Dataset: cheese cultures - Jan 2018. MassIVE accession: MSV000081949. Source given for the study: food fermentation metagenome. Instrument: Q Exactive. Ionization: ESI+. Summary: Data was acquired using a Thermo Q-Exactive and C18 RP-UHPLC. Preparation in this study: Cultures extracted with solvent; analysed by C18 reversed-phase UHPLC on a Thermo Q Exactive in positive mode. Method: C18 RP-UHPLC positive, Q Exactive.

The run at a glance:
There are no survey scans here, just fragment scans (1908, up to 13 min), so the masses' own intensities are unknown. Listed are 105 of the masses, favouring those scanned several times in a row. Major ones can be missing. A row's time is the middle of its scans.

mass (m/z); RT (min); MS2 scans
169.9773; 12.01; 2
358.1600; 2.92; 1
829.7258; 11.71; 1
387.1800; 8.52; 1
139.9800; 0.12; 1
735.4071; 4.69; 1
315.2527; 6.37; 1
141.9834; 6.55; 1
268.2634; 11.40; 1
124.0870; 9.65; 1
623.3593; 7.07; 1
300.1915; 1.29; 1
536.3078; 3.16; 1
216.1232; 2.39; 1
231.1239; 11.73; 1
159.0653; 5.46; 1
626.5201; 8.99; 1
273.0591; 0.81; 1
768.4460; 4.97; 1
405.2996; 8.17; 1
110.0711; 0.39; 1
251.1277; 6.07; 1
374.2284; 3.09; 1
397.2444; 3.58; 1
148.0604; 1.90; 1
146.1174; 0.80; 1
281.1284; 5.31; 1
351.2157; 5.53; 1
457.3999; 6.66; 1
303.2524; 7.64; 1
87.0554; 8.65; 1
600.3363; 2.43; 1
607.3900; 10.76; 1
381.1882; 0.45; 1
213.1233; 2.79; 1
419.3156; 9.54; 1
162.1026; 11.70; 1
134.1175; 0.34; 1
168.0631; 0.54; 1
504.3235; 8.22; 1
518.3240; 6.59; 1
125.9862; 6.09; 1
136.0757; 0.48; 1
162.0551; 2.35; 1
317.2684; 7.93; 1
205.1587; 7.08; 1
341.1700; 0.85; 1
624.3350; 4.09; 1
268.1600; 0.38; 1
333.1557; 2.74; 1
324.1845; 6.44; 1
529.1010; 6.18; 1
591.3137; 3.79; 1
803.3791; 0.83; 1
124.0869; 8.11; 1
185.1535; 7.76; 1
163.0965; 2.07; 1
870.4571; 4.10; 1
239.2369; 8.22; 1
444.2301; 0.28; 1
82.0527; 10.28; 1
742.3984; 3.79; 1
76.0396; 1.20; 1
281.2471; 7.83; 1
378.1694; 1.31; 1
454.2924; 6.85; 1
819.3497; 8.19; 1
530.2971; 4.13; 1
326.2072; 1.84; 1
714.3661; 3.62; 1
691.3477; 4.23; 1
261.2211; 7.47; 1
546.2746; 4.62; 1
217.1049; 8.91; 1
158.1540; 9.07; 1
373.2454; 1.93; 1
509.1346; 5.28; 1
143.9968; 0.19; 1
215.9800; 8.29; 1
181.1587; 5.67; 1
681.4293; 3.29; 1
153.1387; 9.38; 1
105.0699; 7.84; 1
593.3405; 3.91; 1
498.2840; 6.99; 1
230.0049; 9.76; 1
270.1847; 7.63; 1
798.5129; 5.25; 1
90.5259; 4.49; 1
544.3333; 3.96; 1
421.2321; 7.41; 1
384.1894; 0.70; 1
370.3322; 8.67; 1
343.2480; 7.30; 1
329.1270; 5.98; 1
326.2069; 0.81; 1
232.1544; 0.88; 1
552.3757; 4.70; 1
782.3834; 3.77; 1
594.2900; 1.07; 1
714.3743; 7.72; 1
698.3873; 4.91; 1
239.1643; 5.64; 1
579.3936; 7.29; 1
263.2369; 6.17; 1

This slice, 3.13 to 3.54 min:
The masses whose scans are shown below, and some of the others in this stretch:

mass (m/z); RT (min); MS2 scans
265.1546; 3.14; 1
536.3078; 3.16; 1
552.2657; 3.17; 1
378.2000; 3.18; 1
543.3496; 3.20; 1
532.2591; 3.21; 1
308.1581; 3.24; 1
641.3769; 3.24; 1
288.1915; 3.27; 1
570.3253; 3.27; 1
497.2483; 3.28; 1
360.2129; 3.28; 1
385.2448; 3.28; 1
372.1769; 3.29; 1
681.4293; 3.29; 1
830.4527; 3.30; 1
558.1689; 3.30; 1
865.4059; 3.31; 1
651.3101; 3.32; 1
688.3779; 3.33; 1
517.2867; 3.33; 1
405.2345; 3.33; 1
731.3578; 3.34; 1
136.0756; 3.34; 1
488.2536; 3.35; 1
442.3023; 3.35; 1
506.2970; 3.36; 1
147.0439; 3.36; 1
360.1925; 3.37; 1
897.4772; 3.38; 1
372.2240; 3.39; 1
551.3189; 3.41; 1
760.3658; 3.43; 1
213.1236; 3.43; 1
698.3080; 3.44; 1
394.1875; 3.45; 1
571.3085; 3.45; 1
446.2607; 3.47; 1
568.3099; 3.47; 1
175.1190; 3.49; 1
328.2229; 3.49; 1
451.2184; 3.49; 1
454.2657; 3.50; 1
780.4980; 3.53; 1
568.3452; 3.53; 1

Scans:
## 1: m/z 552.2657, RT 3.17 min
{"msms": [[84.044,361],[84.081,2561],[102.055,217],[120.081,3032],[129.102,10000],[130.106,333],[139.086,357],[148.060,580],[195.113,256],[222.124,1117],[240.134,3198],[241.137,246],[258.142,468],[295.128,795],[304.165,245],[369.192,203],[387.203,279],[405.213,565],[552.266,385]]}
By mass alone: 129.102 C6H13N2O+, 120.081 C8H10N+, 84.081 C5H10N+. Tentative formulas, best first: C25H38N5O9+ 0.40.

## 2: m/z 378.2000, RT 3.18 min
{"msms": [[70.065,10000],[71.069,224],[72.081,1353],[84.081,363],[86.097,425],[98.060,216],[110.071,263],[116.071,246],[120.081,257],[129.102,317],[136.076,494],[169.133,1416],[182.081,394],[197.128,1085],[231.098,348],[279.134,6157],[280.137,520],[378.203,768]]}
[M+H]+ of C19H27N3O5; a weak lead is Val-Pro-Tyr, CC(C)C(N)C(=O)N1CCCC1C(=O)NC(Cc1ccc(O)cc1)C(=O)O or something close to it. Confidence 0.67. Likely class: Carboxylic acids and derivatives.
Peaks:
m/z 378.203 C19H28N3O5+ precursor
m/z 279.134 C14H19N2O4+ (loss of C5H9NO)
m/z 197.128 C10H17N2O2+
m/z 169.133 C9H17N2O+
m/z 136.076 C8H10NO+
m/z 86.097 C5H12N+
m/z 72.081 C4H10N+
m/z 70.065 C4H8N+

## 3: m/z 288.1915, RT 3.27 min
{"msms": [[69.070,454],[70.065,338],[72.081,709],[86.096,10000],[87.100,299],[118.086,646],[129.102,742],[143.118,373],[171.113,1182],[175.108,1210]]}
[M+H]+ of C13H25N3O4; a weak lead is Ile-Gly-Val, CCC(C)C(N)C(=O)NCC(=O)NC(C(=O)O)C(C)C or something close to it. Confidence 0.57. Likely class: Polypeptides.
Peaks:
m/z 175.108 C7H15N2O3+
m/z 171.113 C8H15N2O2+
m/z 129.102 C6H13N2O+
m/z 118.086 C5H12NO2+
m/z 86.096 C5H12N+
m/z 72.081 C4H10N+
m/z 69.070 C5H9+

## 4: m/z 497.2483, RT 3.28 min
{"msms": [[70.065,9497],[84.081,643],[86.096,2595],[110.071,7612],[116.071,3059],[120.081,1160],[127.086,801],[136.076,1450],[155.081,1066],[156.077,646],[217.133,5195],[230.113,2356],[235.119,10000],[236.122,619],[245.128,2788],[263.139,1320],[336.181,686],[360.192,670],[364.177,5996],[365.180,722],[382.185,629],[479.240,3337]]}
By mass alone: 156.077 C6H10N3O2+, 155.081 C7H11N2O2+, 136.076 C8H10NO+, 127.086 C6H11N2O+, 120.081 C8H10N+, 116.071 C5H10NO2+, 110.071 C5H8N3+, 86.096 C5H12N+, 84.081 C5H10N+, 70.065 C4H8N+.

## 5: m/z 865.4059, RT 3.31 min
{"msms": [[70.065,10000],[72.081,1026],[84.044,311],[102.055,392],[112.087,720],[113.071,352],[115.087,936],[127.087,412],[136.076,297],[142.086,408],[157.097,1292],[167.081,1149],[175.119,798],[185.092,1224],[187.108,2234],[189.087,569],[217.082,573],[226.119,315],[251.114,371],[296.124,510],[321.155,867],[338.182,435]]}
By mass alone: 167.081 C8H11N2O2+, 157.097 C7H13N2O2+, 115.087 C5H11N2O+, 112.087 C5H10N3+, 72.081 C4H10N+, 70.065 C4H8N+.

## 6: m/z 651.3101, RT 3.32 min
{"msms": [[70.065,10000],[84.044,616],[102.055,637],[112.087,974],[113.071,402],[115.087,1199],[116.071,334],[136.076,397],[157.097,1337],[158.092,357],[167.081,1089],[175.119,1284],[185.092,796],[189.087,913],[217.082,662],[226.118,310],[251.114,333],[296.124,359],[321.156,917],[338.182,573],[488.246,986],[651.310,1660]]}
By mass alone: 167.081 C8H11N2O2+, 157.097 C7H13N2O2+, 115.087 C5H11N2O+, 112.087 C5H10N3+, 102.055 C4H8NO2+, 84.044 C4H6NO+, 70.065 C4H8N+.

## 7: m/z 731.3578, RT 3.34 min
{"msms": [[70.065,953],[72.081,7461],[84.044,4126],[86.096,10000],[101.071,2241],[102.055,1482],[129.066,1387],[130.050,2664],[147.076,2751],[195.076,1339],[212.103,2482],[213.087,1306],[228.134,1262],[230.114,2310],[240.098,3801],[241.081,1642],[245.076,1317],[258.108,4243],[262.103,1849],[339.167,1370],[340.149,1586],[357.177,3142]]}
By mass alone: 147.076 C5H11N2O3+, 130.050 C5H8NO3+, 129.066 C5H9N2O2+, 102.055 C4H8NO2+, 101.071 C4H9N2O+, 86.096 C5H12N+, 84.044 C4H6NO+, 72.081 C4H10N+, 70.065 C4H8N+.

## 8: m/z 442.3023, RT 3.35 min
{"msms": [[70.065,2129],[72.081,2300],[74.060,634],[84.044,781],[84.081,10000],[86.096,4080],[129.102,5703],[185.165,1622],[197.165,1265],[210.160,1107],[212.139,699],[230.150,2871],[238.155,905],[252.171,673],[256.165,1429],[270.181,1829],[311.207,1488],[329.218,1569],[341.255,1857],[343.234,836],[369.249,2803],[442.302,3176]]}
Level 4: C21H39N5O5 | [M+H]+.
Peaks:
m/z 442.302 C21H40N5O5+ precursor
m/z 369.249 C18H33N4O4+ (loss of C3H7NO)
m/z 343.234 C16H31N4O4+ (loss of C5H9NO)
m/z 341.255 C17H33N4O3+
m/z 329.218 C15H29N4O4+
m/z 311.207 C15H27N4O3+
m/z 270.181 C13H24N3O3+
m/z 256.165 C12H22N3O3+
m/z 252.171 C13H22N3O2+
m/z 238.155 C12H20N3O2+
m/z 230.150 C10H20N3O3+
m/z 212.139 C10H18N3O2+
m/z 210.160 C11H20N3O+
m/z 197.165 C11H21N2O+
m/z 185.165 C10H21N2O+
m/z 129.102 C6H13N2O+
m/z 86.096 C5H12N+
m/z 84.081 C5H10N+
m/z 84.044 C4H6NO+
m/z 74.060 C3H8NO+
m/z 72.081 C4H10N+
m/z 70.065 C4H8N+

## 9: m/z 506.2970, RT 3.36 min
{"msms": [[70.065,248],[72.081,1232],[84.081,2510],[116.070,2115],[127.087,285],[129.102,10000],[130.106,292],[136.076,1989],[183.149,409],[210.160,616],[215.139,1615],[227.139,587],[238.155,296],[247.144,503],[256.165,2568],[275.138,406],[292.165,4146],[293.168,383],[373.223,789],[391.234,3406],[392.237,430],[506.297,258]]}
Ion C25H40N5O6+, likely [M+H]+ of C25H39N5O6; structure open. Confidence 0.99.
Candidates for C25H39N5O6 [M+H]+, with the chance of each:
CC(C)C(NC(=O)C(CCCCN)NC(=O)C(N)Cc1ccc(O)cc1)C(=O)N1CCCC1C(=O)O (in silico), p=0.22
none of these, p=0.78
Peaks:
m/z 506.297 C25H40N5O6+ precursor
m/z 391.234 C20H31N4O4+
m/z 373.223 C20H29N4O3+
m/z 292.165 C15H22N3O3+
m/z 275.138 C15H19N2O3+
m/z 256.165 C12H22N3O3+
m/z 247.144 C14H19N2O2+
m/z 227.139 C11H19N2O3+
m/z 215.139 C10H19N2O3+
m/z 210.160 C11H20N3O+
m/z 183.149 C10H19N2O+
m/z 136.076 C8H10NO+
m/z 129.102 C6H13N2O+
m/z 116.070 C5H10NO2+
m/z 84.081 C5H10N+
m/z 72.081 C4H10N+

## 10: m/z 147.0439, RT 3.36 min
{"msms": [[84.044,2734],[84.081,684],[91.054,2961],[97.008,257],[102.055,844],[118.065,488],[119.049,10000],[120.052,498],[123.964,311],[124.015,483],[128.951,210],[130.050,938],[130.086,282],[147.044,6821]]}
Composition C9H7O2+; not identified further. Confidence 1.00.
Peaks:
m/z 147.044 C9H7O2+ precursor
m/z 119.049 C8H7O+ (loss of CO)
m/z 91.054 C7H7+ (loss of C2O2)

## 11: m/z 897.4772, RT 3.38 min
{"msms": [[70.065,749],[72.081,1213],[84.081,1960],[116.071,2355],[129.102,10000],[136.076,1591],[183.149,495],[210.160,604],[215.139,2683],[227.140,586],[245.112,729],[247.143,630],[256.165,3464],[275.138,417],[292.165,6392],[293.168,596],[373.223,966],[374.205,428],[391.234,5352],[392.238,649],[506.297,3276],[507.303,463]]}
By mass alone: 136.076 C8H10NO+, 129.102 C6H13N2O+, 116.071 C5H10NO2+, 84.081 C5H10N+, 72.081 C4H10N+, 70.065 C4H8N+.

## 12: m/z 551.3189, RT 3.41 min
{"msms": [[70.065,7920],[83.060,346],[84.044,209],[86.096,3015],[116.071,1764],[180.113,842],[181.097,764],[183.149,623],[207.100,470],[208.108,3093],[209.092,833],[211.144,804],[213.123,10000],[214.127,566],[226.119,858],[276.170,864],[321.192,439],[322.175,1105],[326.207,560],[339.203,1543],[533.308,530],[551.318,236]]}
Ion C26H43N6O7+, likely [M+H]+ of C26H42N6O7; structure open. Confidence 0.99. Likely class: Polypeptides.
Candidates for C26H42N6O7 [M+H]+, with the chance of each:
CC(C)CC(NC(=O)C1CCCN1C(=O)C(N)CCC(N)=O)C(=O)N1CCCC1C(=O)N1CCCC1C(=O)O (in silico), p=0.08
CCC(C)C(NC(=O)C(CCC(N)=O)NC(=O)C1CCCN1)C(=O)N1CCCC1C(=O)N1CCCC1C(=O)O (in silico), p=0.03
CCC(C)C(NC(=O)C1CCCN1C(=O)C(N)CCC(N)=O)C(=O)N1CCCC1C(=O)N1CCCC1C(=O)O (in silico), p=0.03
none of these, p=0.86
Peaks:
m/z 551.318 C26H43N6O7+ precursor
m/z 533.308 C26H41N6O6+ (loss of H2O)
m/z 339.203 C16H27N4O4+
m/z 326.207 C16H28N3O4+
m/z 322.175 C16H24N3O4+
m/z 276.170 C15H22N3O2+
m/z 226.119 C10H16N3O3+
m/z 213.123 C10H17N2O3+
m/z 211.144 C11H19N2O2+
m/z 209.092 C10H13N2O3+
m/z 208.108 C10H14N3O2+
m/z 183.149 C10H19N2O+
m/z 181.097 C9H13N2O2+
m/z 180.113 C9H14N3O+
m/z 116.071 C5H10NO2+
m/z 86.096 C5H12N+
m/z 70.065 C4H8N+

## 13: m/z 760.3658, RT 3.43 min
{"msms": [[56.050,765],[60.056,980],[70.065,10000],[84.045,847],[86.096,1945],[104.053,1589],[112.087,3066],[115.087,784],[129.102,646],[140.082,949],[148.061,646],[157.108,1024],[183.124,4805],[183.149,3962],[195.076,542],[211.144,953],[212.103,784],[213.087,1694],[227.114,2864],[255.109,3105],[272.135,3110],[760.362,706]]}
By mass alone: 157.108 C6H13N4O+, 148.061 C5H10NO4+, 140.082 C6H10N3O+, 129.102 C6H13N2O+, 115.087 C5H11N2O+, 112.087 C5H10N3+, 86.096 C5H12N+, 84.045 C4H6NO+, 70.065 C4H8N+, 56.050 C3H6N+.

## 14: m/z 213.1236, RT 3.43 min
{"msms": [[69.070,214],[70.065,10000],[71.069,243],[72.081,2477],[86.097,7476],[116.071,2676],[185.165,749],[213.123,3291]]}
Composition C10H17N2O3+; not identified further. Confidence 1.00. Likely class: Carboxylic acids and derivatives. May be an in-source fragment.
Peaks:
m/z 213.123 C10H17N2O3+ precursor
m/z 116.071 C5H10NO2+ (loss of C5H7NO)
m/z 86.097 C5H12N+
m/z 72.081 C4H10N+
m/z 70.065 C4H8N+

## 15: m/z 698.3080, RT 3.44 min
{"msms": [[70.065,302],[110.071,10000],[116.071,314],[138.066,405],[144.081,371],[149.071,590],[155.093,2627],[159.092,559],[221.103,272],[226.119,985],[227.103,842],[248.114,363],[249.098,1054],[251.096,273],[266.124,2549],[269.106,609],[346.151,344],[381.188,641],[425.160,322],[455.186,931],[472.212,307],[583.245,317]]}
Ion C32H44N9O7S+, likely [M+H]+ of C32H43N9O7S; structure open. Confidence 0.98. Likely class: Carboxylic acids and derivatives.
Candidates for C32H43N9O7S [M+H]+, with the chance of each:
CSCCC(NC(=O)C(N)Cc1c[nH]c2ccccc12)C(=O)NC(Cc1cnc[nH]1)C(=O)NC(CCC(N)=O)C(=O)N1CCCC1C(=O)O (in silico), p=0.22
none of these, p=0.78
Peaks:
m/z 159.092 C10H11N2+
m/z 155.093 C6H11N4O+
m/z 149.071 C8H9N2O+
m/z 138.066 C6H8N3O+
m/z 110.071 C5H8N3+

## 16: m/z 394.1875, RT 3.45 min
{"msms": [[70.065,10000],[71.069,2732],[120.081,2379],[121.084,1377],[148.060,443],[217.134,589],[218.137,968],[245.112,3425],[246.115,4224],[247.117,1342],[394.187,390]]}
By mass alone: 120.081 C8H10N+, 70.065 C4H8N+.

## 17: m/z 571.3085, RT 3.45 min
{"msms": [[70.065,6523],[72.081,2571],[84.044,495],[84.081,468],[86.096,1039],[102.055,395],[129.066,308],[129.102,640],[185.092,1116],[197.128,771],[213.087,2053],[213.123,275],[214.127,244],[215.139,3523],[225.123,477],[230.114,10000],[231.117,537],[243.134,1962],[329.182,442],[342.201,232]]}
Tentative formulas, best first: C25H43N6O9+ 0.52. Top candidate: [M+H]+ of C25H42N6O9. Under C25H43N6O9+: peaks explained: 243.134 C11H19N2O4+, 230.114 C9H16N3O4+, 225.123 C11H17N2O3+, 215.139 C10H19N2O3+, 213.087 C9H13N2O4+, 197.128 C10H17N2O2+, 185.092 C8H13N2O3+, 129.102 C6H13N2O+, 86.096 C5H12N+, 84.081 C5H10N+, 84.044 C4H6NO+, 72.081 C4H10N+, 70.065 C4H8N+.

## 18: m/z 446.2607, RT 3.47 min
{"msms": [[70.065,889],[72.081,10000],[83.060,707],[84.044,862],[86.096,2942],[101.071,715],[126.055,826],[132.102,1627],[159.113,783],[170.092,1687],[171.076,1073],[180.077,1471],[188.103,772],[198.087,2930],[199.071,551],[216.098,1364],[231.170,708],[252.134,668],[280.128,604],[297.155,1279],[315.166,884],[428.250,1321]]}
Ion C19H36N5O7+, likely [M+H]+ of C19H35N5O7; structure open. Confidence 0.99.
Peaks:
m/z 428.250 C19H34N5O6+ (loss of H2O)
m/z 315.166 C13H23N4O5+
m/z 297.155 C13H21N4O4+
m/z 252.134 C12H18N3O3+
m/z 231.170 C11H23N2O3+
m/z 216.098 C8H14N3O4+
m/z 199.071 C8H11N2O4+
m/z 198.087 C8H12N3O3+
m/z 188.103 C7H14N3O3+
m/z 180.077 C8H10N3O2+
m/z 171.076 C7H11N2O3+
m/z 170.092 C7H12N3O2+
m/z 159.113 C7H15N2O2+
m/z 132.102 C6H14NO2+
m/z 126.055 C6H8NO2+
m/z 101.071 C4H9N2O+
m/z 86.096 C5H12N+
m/z 84.044 C4H6NO+
m/z 83.060 C4H7N2+
m/z 72.081 C4H10N+
m/z 70.065 C4H8N+

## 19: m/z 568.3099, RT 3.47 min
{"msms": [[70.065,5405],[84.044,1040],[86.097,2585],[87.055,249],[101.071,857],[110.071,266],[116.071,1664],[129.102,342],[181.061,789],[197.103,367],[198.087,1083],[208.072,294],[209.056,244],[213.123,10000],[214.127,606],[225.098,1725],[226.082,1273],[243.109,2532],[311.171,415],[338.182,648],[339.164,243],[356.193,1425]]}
[M+H]+ of C25H41N7O8; a weak lead is CCC(C)C(NC(=O)C(CC(N)=O)NC(=O)C(N)CCC(N)=O)C(=O)N1CCCC1C(=O)N1CCCC1C(=O)O or something close to it. Confidence 0.52. Likely class: Polypeptides.
Candidates for C25H41N7O8 [M+H]+, with the chance of each:
CCC(C)C(NC(=O)C(CC(N)=O)NC(=O)C(N)CCC(N)=O)C(=O)N1CCCC1C(=O)N1CCCC1C(=O)O, p=0.22
CC(C)CC(NC(=O)C(CC(N)=O)NC(=O)C(N)CCC(N)=O)C(=O)N1CCCC1C(=O)N1CCCC1C(=O)O (in silico), p=0.04
none of these, p=0.74
Peaks:
m/z 356.193 C15H26N5O5+
m/z 243.109 C9H15N4O4+
m/z 226.082 C9H12N3O4+
m/z 225.098 C9H13N4O3+
m/z 213.123 C10H17N2O3+
m/z 198.087 C8H12N3O3+
m/z 181.061 C8H9N2O3+
m/z 116.071 C5H10NO2+
m/z 101.071 C4H9N2O+
m/z 86.097 C5H12N+
m/z 84.044 C4H6NO+
m/z 70.065 C4H8N+

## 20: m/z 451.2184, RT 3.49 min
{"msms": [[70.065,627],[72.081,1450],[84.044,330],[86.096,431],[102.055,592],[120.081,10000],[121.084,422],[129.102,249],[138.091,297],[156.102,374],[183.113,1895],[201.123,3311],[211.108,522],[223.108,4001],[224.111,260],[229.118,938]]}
Level 3: related to the [M+H]+ ion of Glu-Val-Phe, CC(C)C(NC(=O)C(N)CCC(=O)O)C(=O)NC(Cc1ccccc1)C(=O)O, with +C2H3NO (+57.0215 Da). Formula C21H30N4O7, [M+H]+.
Peaks:
m/z 229.118 C10H17N2O4+
m/z 223.108 C11H15N2O3+
m/z 211.108 C10H15N2O3+
m/z 201.123 C9H17N2O3+
m/z 183.113 C9H15N2O2+
m/z 156.102 C8H14NO2+
m/z 138.091 C8H12NO+
m/z 129.102 C6H13N2O+
m/z 120.081 C8H10N+
m/z 102.055 C4H8NO2+
m/z 86.096 C5H12N+
m/z 84.044 C4H6NO+
m/z 72.081 C4H10N+
m/z 70.065 C4H8N+

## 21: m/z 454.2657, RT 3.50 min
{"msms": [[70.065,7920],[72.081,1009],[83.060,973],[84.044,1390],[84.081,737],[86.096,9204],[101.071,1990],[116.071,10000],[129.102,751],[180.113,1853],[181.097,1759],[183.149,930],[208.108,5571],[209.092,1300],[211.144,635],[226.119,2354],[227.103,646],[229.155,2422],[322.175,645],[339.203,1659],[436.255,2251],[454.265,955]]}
Ion C21H36N5O6+, likely [M+H]+ of C21H35N5O6; structure open. Confidence 0.96.
Candidates for C21H35N5O6 [M+H]+, with the chance of each:
CC(C)CC(NC(=O)C1CCCN1C(=O)C(N)CCC(N)=O)C(=O)N1CCCC1C(=O)O (in silico), p=0.09
CCC(C)C(NC(=O)C1CCCN1C(=O)C(N)CCC(N)=O)C(=O)N1CCCC1C(=O)O (in silico), p=0.05
none of these, p=0.86
Peaks:
m/z 454.265 C21H36N5O6+ precursor
m/z 436.255 C21H34N5O5+ (loss of H2O)
m/z 339.203 C16H27N4O4+
m/z 229.155 C11H21N2O3+
m/z 227.103 C10H15N2O4+
m/z 226.119 C10H16N3O3+
m/z 211.144 C11H19N2O2+
m/z 209.092 C10H13N2O3+
m/z 208.108 C10H14N3O2+
m/z 183.149 C10H19N2O+
m/z 181.097 C9H13N2O2+
m/z 180.113 C9H14N3O+
m/z 129.102 C6H13N2O+
m/z 116.071 C5H10NO2+
m/z 101.071 C4H9N2O+
m/z 86.096 C5H12N+
m/z 84.081 C5H10N+
m/z 84.044 C4H6NO+
m/z 83.060 C4H7N2+
m/z 72.081 C4H10N+
m/z 70.065 C4H8N+

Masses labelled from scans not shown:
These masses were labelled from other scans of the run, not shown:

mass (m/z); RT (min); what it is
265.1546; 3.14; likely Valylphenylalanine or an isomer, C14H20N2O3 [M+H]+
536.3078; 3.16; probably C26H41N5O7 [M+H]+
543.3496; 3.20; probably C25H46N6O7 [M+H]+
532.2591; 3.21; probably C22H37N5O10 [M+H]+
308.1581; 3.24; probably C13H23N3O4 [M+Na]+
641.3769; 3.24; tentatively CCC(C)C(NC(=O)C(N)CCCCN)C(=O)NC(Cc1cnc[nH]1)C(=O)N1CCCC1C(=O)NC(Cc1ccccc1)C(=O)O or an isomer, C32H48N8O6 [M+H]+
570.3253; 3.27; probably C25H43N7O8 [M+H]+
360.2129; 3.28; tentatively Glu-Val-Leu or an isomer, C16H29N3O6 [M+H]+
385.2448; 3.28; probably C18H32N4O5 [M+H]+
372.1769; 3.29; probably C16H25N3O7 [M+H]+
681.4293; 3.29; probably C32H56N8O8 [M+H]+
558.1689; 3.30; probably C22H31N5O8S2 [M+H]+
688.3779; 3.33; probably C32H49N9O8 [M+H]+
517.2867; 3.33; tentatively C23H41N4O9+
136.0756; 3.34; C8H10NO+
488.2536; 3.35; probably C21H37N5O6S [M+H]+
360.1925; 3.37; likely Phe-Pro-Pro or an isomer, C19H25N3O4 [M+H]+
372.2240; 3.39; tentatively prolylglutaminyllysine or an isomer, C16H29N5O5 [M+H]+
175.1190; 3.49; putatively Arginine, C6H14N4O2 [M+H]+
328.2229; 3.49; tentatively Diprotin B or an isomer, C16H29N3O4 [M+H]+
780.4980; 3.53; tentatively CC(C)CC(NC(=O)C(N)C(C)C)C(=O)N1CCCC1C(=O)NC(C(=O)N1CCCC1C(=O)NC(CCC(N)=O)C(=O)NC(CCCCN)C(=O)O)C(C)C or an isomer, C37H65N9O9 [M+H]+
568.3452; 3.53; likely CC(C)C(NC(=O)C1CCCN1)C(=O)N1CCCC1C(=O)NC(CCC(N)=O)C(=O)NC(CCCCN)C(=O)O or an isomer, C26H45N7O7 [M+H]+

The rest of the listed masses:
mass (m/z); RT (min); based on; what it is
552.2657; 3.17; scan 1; unknown
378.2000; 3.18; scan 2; tentatively Val-Pro-Tyr or an isomer, C19H27N3O5 [M+H]+
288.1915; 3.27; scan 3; tentatively Ile-Gly-Val or an isomer, C13H25N3O4 [M+H]+
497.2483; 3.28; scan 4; unknown
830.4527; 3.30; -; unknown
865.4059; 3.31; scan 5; unknown
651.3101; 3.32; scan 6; unknown
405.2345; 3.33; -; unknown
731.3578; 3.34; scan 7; unknown
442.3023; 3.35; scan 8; probably C21H39N5O5 [M+H]+
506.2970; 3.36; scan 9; probably C25H39N5O6 [M+H]+
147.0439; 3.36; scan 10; C9H7O2+
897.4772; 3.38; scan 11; unknown
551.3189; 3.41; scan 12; probably C26H42N6O7 [M+H]+
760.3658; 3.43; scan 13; unknown
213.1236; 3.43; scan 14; C10H17N2O3+
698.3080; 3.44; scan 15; probably C32H43N9O7S [M+H]+
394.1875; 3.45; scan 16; unknown
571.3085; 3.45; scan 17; unknown
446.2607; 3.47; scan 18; probably C19H35N5O7 [M+H]+
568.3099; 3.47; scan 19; tentatively CCC(C)C(NC(=O)C(CC(N)=O)NC(=O)C(N)CCC(N)=O)C(=O)N1CCCC1C(=O)N1CCCC1C(=O)O or an isomer, C25H41N7O8 [M+H]+
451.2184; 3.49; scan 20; probably C21H30N4O7 [M+H]+
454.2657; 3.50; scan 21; probably C21H35N5O6 [M+H]+